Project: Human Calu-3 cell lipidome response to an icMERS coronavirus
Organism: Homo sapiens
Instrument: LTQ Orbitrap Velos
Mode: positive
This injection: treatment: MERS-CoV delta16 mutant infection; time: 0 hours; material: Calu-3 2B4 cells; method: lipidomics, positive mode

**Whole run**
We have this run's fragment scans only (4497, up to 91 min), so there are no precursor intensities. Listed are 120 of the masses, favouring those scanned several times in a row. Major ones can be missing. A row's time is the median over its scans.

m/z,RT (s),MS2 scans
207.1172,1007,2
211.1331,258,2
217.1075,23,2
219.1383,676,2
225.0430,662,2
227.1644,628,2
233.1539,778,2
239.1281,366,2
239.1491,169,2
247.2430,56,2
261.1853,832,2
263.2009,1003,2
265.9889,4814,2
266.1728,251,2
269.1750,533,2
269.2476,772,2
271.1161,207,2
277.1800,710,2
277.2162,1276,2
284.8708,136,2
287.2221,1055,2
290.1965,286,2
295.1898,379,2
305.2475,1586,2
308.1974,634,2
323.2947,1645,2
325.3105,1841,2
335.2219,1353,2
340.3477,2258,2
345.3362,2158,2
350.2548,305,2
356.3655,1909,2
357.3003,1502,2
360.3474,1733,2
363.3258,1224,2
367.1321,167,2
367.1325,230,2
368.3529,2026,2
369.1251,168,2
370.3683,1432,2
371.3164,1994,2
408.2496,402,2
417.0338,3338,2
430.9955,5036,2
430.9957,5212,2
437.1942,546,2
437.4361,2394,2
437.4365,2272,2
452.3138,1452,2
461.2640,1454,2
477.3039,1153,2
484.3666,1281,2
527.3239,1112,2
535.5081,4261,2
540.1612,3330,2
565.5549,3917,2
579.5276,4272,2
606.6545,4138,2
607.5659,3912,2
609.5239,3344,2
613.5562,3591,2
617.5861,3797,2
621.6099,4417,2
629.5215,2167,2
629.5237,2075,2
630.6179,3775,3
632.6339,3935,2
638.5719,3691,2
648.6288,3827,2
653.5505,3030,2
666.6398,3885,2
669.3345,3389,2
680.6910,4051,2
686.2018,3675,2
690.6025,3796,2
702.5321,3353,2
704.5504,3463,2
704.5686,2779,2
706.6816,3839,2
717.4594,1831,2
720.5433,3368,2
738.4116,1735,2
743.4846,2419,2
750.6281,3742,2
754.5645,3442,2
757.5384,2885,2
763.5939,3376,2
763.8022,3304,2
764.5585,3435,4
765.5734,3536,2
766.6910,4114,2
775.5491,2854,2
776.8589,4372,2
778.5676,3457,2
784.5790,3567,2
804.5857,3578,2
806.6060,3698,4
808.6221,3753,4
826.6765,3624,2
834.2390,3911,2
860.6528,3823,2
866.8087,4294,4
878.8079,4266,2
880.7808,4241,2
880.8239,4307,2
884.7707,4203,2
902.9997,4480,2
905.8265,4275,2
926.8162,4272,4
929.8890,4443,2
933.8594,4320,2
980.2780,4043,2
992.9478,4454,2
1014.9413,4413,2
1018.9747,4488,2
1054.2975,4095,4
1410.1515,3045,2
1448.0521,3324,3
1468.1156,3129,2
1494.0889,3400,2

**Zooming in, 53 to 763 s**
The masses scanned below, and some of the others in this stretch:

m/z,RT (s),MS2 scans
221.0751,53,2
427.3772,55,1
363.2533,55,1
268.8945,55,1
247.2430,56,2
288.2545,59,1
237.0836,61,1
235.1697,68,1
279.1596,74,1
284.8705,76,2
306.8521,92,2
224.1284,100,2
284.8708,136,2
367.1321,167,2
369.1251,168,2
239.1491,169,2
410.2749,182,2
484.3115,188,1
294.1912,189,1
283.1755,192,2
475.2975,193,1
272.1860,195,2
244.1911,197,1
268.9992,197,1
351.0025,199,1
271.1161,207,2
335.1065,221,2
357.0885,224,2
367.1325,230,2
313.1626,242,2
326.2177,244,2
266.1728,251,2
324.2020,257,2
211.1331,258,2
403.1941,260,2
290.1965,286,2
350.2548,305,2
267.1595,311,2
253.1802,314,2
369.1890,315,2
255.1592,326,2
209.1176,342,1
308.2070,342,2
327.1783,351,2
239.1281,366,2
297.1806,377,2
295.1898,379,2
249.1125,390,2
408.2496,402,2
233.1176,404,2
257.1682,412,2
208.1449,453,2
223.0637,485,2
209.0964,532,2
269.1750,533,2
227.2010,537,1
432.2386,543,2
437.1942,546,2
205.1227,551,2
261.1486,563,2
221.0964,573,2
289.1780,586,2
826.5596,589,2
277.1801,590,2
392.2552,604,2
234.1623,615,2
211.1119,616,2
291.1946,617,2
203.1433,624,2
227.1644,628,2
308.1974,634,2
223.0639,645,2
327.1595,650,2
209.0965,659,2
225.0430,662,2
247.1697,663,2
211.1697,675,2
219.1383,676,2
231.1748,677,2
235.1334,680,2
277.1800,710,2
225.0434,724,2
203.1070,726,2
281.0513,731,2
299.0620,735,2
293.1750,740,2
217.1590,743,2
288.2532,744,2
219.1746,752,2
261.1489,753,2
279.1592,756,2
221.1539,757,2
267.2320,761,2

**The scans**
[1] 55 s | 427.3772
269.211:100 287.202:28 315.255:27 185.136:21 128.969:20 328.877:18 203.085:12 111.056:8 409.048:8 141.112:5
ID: Tentative composition C26H51O4+. A better scan would help confirm this.

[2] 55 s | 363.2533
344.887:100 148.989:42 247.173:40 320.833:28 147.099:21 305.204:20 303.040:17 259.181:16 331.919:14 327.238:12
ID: Tentative composition C22H35O4+. A better scan would help confirm this. Some main peaks are unassigned, so the spectrum may be mixed.

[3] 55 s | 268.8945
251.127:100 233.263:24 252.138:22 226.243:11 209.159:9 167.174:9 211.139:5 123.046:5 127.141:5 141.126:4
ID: Reads as inorganic or metal-containing ion. A better scan would help confirm this.

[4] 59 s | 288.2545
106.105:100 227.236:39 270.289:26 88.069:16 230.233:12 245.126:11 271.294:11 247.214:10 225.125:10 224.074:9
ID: Tentative composition C16H34NO3+. A better scan would help confirm this. Some main peaks are unassigned, so the spectrum may be mixed.

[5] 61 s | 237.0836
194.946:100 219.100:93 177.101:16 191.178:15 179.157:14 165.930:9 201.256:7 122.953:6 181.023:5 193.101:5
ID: Reads as inorganic or metal-containing ion. A better scan would help confirm this.

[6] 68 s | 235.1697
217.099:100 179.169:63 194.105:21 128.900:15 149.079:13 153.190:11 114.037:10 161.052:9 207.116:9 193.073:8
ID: Tentative composition C15H23O2+. A better scan would help confirm this. Some main peaks are unassigned, so the spectrum may be mixed.

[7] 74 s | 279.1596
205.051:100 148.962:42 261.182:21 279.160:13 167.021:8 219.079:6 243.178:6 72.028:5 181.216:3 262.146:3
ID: Tentative composition C16H23O4+. A better scan would help confirm this. Some main peaks are unassigned, so the spectrum may be mixed.

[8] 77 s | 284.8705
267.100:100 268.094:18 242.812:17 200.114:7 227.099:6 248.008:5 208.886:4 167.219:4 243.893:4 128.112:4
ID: Reads as inorganic or metal-containing ion. A better scan would help confirm this.

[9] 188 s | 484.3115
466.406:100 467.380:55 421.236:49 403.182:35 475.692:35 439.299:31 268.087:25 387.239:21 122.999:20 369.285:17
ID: Tentative composition C22H46NO10+. A better scan would help confirm this. Some main peaks are unassigned, so the spectrum may be mixed.

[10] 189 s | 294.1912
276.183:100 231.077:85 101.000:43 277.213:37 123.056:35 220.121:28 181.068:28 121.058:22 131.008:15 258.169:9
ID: Tentative composition C13H28NO6+. A better scan would help confirm this. Some main peaks are unassigned, so the spectrum may be mixed.

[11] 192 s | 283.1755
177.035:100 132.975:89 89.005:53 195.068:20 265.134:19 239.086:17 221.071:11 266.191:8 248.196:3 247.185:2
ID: Composition C12H27O7+; not identified further. A better scan would help confirm this. Some main peaks are unassigned, so the spectrum may be mixed.

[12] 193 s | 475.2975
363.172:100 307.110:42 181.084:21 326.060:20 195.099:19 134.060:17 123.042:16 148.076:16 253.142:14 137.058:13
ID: Composition C28H44O4P+; not identified further. A better scan would help confirm this.

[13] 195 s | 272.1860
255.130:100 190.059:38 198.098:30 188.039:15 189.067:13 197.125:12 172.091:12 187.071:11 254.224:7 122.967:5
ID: Tentative composition C14H26NO4+. A better scan would help confirm this. Some main peaks are unassigned, so the spectrum may be mixed.

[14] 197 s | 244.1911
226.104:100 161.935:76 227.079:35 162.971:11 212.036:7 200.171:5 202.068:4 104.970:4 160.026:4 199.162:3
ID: Tentative composition C13H26NO3+. A better scan would help confirm this. Some main peaks are unassigned, so the spectrum may be mixed.

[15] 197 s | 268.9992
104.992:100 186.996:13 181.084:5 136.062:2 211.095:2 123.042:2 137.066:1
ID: Probably not a sample metabolite as such: salt cluster ion, C6H9O6Na4+.

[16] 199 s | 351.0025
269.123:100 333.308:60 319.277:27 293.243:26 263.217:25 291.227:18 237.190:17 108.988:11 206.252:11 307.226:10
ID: Probably not a sample metabolite as such: salt cluster ion, C8H12O8Na5+. A better scan would help confirm this.

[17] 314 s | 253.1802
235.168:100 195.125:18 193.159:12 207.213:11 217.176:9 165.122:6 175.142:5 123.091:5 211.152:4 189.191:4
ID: Composition C15H25O3+; not identified further. A better scan would help confirm this.

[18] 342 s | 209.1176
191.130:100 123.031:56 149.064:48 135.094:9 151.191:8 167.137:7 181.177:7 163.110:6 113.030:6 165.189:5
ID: Composition C12H17O3+; not identified further. A better scan would help confirm this. Some main peaks are unassigned, so the spectrum may be mixed.

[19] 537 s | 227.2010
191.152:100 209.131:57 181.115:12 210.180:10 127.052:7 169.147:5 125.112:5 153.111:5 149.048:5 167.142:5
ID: Tentative composition C14H27O2+. A better scan would help confirm this. Some main peaks are unassigned, so the spectrum may be mixed.

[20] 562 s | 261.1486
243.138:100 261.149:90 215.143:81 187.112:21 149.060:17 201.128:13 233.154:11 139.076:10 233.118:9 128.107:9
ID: Likely formula C16H20O3 ([M+H]+, ion C16H21O3+).
Annotated peaks:
- 139.076 C8H11O2+
- 149.060 C9H9O2+
- 187.112 C13H15O+ (loss of C3H6O2)
- 201.128 C14H17O+ (loss of C2H4O2)
- 215.143 C15H19O+ (loss of CH2O2)
- 233.118 C14H17O3+ (loss of C2H4)
- 233.154 C15H21O2+ (loss of CO)
- 243.138 C16H19O2+ (loss of H2O)
- 261.149 precursor

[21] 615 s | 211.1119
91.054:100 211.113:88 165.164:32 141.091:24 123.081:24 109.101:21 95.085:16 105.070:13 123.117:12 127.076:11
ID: Likely formula C15H14O ([M+H]+, ion C15H15O+).
Annotated peaks:
- 91.054 C7H7+
- 95.085 C7H11+
- 105.070 C8H9+
- 123.081 C8H11O+ (loss of C7H4)
- 211.113 precursor

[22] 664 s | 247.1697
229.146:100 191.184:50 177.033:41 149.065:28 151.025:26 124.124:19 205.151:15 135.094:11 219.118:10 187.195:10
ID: Composition C16H23O2+; not identified further. A better scan would help confirm this. Some main peaks are unassigned, so the spectrum may be mixed.

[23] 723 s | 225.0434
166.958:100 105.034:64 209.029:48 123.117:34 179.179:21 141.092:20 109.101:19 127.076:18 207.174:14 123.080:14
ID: By mass alone: 127.076 C7H11O2+. Formula: undetermined. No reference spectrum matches.

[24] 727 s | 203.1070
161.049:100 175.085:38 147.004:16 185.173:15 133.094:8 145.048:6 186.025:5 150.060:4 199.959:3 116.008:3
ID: Composition C13H15O2+; not identified further. A better scan would help confirm this. Some main peaks are unassigned, so the spectrum may be mixed.

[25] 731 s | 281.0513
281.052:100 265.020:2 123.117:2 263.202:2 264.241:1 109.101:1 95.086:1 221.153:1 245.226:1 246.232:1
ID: Formula: undetermined. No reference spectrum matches.

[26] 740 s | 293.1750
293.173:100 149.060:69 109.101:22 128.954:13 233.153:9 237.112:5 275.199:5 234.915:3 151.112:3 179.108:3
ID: Mass differences fit C2H4O2 to 233.153. Ranked ion formulas (unconfirmed): C17H25O4+, score 0.72. The first would be C17H24O4 as [M+H]+. If C17H25O4+: assigned ions: 237.112 C13H17O4+, 233.153 C15H21O2+, 149.060 C9H9O2+, 109.101 C8H13+. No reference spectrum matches.

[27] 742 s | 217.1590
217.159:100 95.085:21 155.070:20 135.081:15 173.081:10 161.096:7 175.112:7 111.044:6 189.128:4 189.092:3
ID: Composition C15H21O+; not identified further.
Annotated peaks:
- 95.085 C7H11+
- 135.081 C9H11O+ (loss of C6H10)
- 161.096 C11H13O+ (loss of C4H8)
- 175.112 C12H15O+ (loss of C3H6)
- 189.128 C13H17O+ (loss of C2H4)
- 217.159 precursor

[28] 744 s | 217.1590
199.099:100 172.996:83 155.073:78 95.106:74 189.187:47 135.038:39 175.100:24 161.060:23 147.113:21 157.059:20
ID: Composition C15H21O+; not identified further. A better scan would help confirm this. Some main peaks are unassigned, so the spectrum may be mixed.

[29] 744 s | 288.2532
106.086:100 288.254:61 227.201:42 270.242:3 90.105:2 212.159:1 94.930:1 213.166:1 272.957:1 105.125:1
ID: Likely Lauryl diethanolamide, CCCCCCCCCCCC(=O)N(CCO)CCO or a close isomer (C16H33NO3, [M+H]+). Class: Fatty Acyls.
Annotated peaks:
- 106.086 C4H12NO2+
- 227.201 C14H27O2+ (loss of C2H7NO)
- 288.254 precursor
Possible structures for C16H33NO3 [M+H]+ (probability):
- Lauryl diethanolamide, CCCCCCCCCCCC(=O)N(CCO)CCO 0.43
- none of these 0.57

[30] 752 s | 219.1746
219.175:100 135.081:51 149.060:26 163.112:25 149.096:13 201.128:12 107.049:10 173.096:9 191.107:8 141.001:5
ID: Composition C15H23O+; not identified further.
Annotated peaks:
- 107.049 C7H7O+
- 135.081 C9H11O+ (loss of C6H12)
- 149.096 C10H13O+ (loss of C5H10)
- 163.112 C11H15O+ (loss of C4H8)
- 219.175 precursor

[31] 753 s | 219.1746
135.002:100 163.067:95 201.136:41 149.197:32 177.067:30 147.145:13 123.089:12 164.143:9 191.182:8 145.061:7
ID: Composition C15H23O+; not identified further. A better scan would help confirm this. Some main peaks are unassigned, so the spectrum may be mixed.

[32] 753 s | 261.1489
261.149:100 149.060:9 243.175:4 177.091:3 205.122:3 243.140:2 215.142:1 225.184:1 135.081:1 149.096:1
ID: Tentative composition C16H21O3+. This ion alone may not settle the call.
Annotated peaks:
- 135.081 C9H11O+
- 149.060 C9H9O2+
- 149.096 C10H13O+
- 177.091 C11H13O2+ (loss of C5H8O)
- 205.122 C13H17O2+ (loss of C3H4O)
- 261.149 precursor

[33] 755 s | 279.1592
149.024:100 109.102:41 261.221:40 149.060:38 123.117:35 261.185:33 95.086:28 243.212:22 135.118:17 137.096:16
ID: Likely formula C16H22O4 ([M+H]+, ion C16H23O4+). Class: Benzene and substituted derivatives.
Annotated peaks:
- 95.086 C7H11+
- 109.102 C8H13+
- 123.117 C9H15+
- 135.118 C10H15+
- 137.096 C9H13O+
- 149.024 C8H5O3+
- 149.060 C9H9O2+
Possible structures for C16H22O4 [M+H]+ (probability):
- Dibutyl phthalate, CCCCOC(=O)c1ccccc1C(=O)OCCCC 0.09
- Octyl hydrogen phthalate, CCCCCCCCOC(=O)c1ccccc1C(=O)O 0.03
- none of these 0.88

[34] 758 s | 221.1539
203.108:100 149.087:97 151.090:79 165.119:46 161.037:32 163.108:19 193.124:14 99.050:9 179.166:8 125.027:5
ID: Composition C14H21O2+; not identified further. A better scan would help confirm this. Some main peaks are unassigned, so the spectrum may be mixed.

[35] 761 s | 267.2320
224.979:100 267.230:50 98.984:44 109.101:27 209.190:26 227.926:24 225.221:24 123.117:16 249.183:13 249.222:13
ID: Mass differences fit H2O to 249.222, C2H2O to 225.221. By mass alone: 123.117 C9H15+, 109.101 C8H13+. Formula: undetermined. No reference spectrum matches.

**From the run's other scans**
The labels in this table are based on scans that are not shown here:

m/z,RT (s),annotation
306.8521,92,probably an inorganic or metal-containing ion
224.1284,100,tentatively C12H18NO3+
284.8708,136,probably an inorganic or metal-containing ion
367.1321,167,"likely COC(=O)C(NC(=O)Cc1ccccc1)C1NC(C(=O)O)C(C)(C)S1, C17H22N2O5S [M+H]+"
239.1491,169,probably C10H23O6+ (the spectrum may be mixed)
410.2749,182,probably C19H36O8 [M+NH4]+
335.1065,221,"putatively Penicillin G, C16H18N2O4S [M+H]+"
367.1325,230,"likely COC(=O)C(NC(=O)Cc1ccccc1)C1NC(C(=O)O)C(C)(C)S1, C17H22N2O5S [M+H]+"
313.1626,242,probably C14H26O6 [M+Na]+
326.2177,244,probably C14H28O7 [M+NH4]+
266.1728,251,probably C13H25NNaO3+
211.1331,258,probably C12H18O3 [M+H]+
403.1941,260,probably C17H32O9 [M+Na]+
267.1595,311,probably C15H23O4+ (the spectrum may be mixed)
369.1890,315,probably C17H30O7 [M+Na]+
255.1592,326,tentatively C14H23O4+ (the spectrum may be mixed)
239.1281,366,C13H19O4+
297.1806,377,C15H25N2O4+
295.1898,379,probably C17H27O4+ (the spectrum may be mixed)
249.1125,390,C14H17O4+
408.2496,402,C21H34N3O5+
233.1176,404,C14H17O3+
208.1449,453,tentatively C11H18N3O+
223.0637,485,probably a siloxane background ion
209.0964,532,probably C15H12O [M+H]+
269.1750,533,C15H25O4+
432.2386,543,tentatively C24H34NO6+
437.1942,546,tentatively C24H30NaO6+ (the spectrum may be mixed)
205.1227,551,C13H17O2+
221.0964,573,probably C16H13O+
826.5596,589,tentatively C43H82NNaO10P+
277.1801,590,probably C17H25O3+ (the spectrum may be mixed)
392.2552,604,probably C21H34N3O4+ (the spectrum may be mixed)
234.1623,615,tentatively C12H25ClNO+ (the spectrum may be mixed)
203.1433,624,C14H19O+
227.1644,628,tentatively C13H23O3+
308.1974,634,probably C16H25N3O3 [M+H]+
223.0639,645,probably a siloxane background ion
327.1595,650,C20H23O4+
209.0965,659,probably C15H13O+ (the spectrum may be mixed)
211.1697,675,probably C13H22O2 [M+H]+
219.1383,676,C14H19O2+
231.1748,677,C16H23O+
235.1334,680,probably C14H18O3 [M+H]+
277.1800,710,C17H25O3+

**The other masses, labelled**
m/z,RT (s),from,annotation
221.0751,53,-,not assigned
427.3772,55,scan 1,tentatively C26H51O4+
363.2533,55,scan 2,tentatively C22H35O4+ (the spectrum may be mixed)
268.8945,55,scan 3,probably an inorganic or metal-containing ion
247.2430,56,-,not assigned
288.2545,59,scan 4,tentatively C16H34NO3+ (the spectrum may be mixed)
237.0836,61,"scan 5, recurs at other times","probably an inorganic or metal-containing ion (perhaps background, or a peak's tail)"
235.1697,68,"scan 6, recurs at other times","tentatively C15H23O2+ (the spectrum may be mixed) (perhaps background, or a peak's tail)"
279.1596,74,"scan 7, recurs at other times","tentatively C16H23O4+ (the spectrum may be mixed) (perhaps background, or a peak's tail)"
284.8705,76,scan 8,probably an inorganic or metal-containing ion
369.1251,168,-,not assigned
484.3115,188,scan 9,tentatively C22H46NO10+ (the spectrum may be mixed)
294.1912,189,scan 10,tentatively C13H28NO6+ (the spectrum may be mixed)
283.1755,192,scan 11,probably C12H27O7+ (the spectrum may be mixed)
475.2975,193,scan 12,probably C28H44O4P+
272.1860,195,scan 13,tentatively C14H26NO4+ (the spectrum may be mixed)
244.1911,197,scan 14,tentatively C13H26NO3+ (the spectrum may be mixed)
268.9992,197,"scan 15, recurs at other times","probably a salt cluster ion (perhaps background, or a peak's tail)"
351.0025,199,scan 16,probably a salt cluster ion
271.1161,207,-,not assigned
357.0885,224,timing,probably [M+Na]+ of the molecule that gives 335.1065 (putatively Penicillin G)
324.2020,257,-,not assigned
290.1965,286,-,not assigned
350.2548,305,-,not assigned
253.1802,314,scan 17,probably C15H25O3+
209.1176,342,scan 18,probably C12H17O3+ (the spectrum may be mixed)
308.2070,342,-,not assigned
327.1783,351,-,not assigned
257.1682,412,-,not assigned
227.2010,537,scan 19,tentatively C14H27O2+ (the spectrum may be mixed)
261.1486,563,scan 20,probably C16H20O3 [M+H]+
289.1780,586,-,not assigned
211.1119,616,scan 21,probably C15H14O [M+H]+
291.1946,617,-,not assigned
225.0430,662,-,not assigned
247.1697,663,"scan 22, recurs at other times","probably C16H23O2+ (the spectrum may be mixed) (perhaps background, or a peak's tail)"
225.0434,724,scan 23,not assigned
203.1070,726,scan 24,probably C13H15O2+ (the spectrum may be mixed)
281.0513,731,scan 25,not assigned
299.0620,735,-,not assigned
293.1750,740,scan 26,not assigned
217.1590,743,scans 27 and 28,C15H21O+
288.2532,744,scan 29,"likely Lauryl diethanolamide or an isomer, C16H33NO3 [M+H]+, usually a lab contaminant"
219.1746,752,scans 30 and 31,C15H23O+
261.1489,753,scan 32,tentatively C16H21O3+
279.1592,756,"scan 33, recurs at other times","probably C16H22O4 [M+H]+ (perhaps background, or a peak's tail)"
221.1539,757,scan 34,probably C14H21O2+ (the spectrum may be mixed)
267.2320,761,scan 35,not assigned

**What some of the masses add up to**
- At 221 s, 2 masses probably come from one molecule, putatively Penicillin G (C16H18N2O4S): 335.1065 [M+H]+ and 357.0885 [M+Na]+.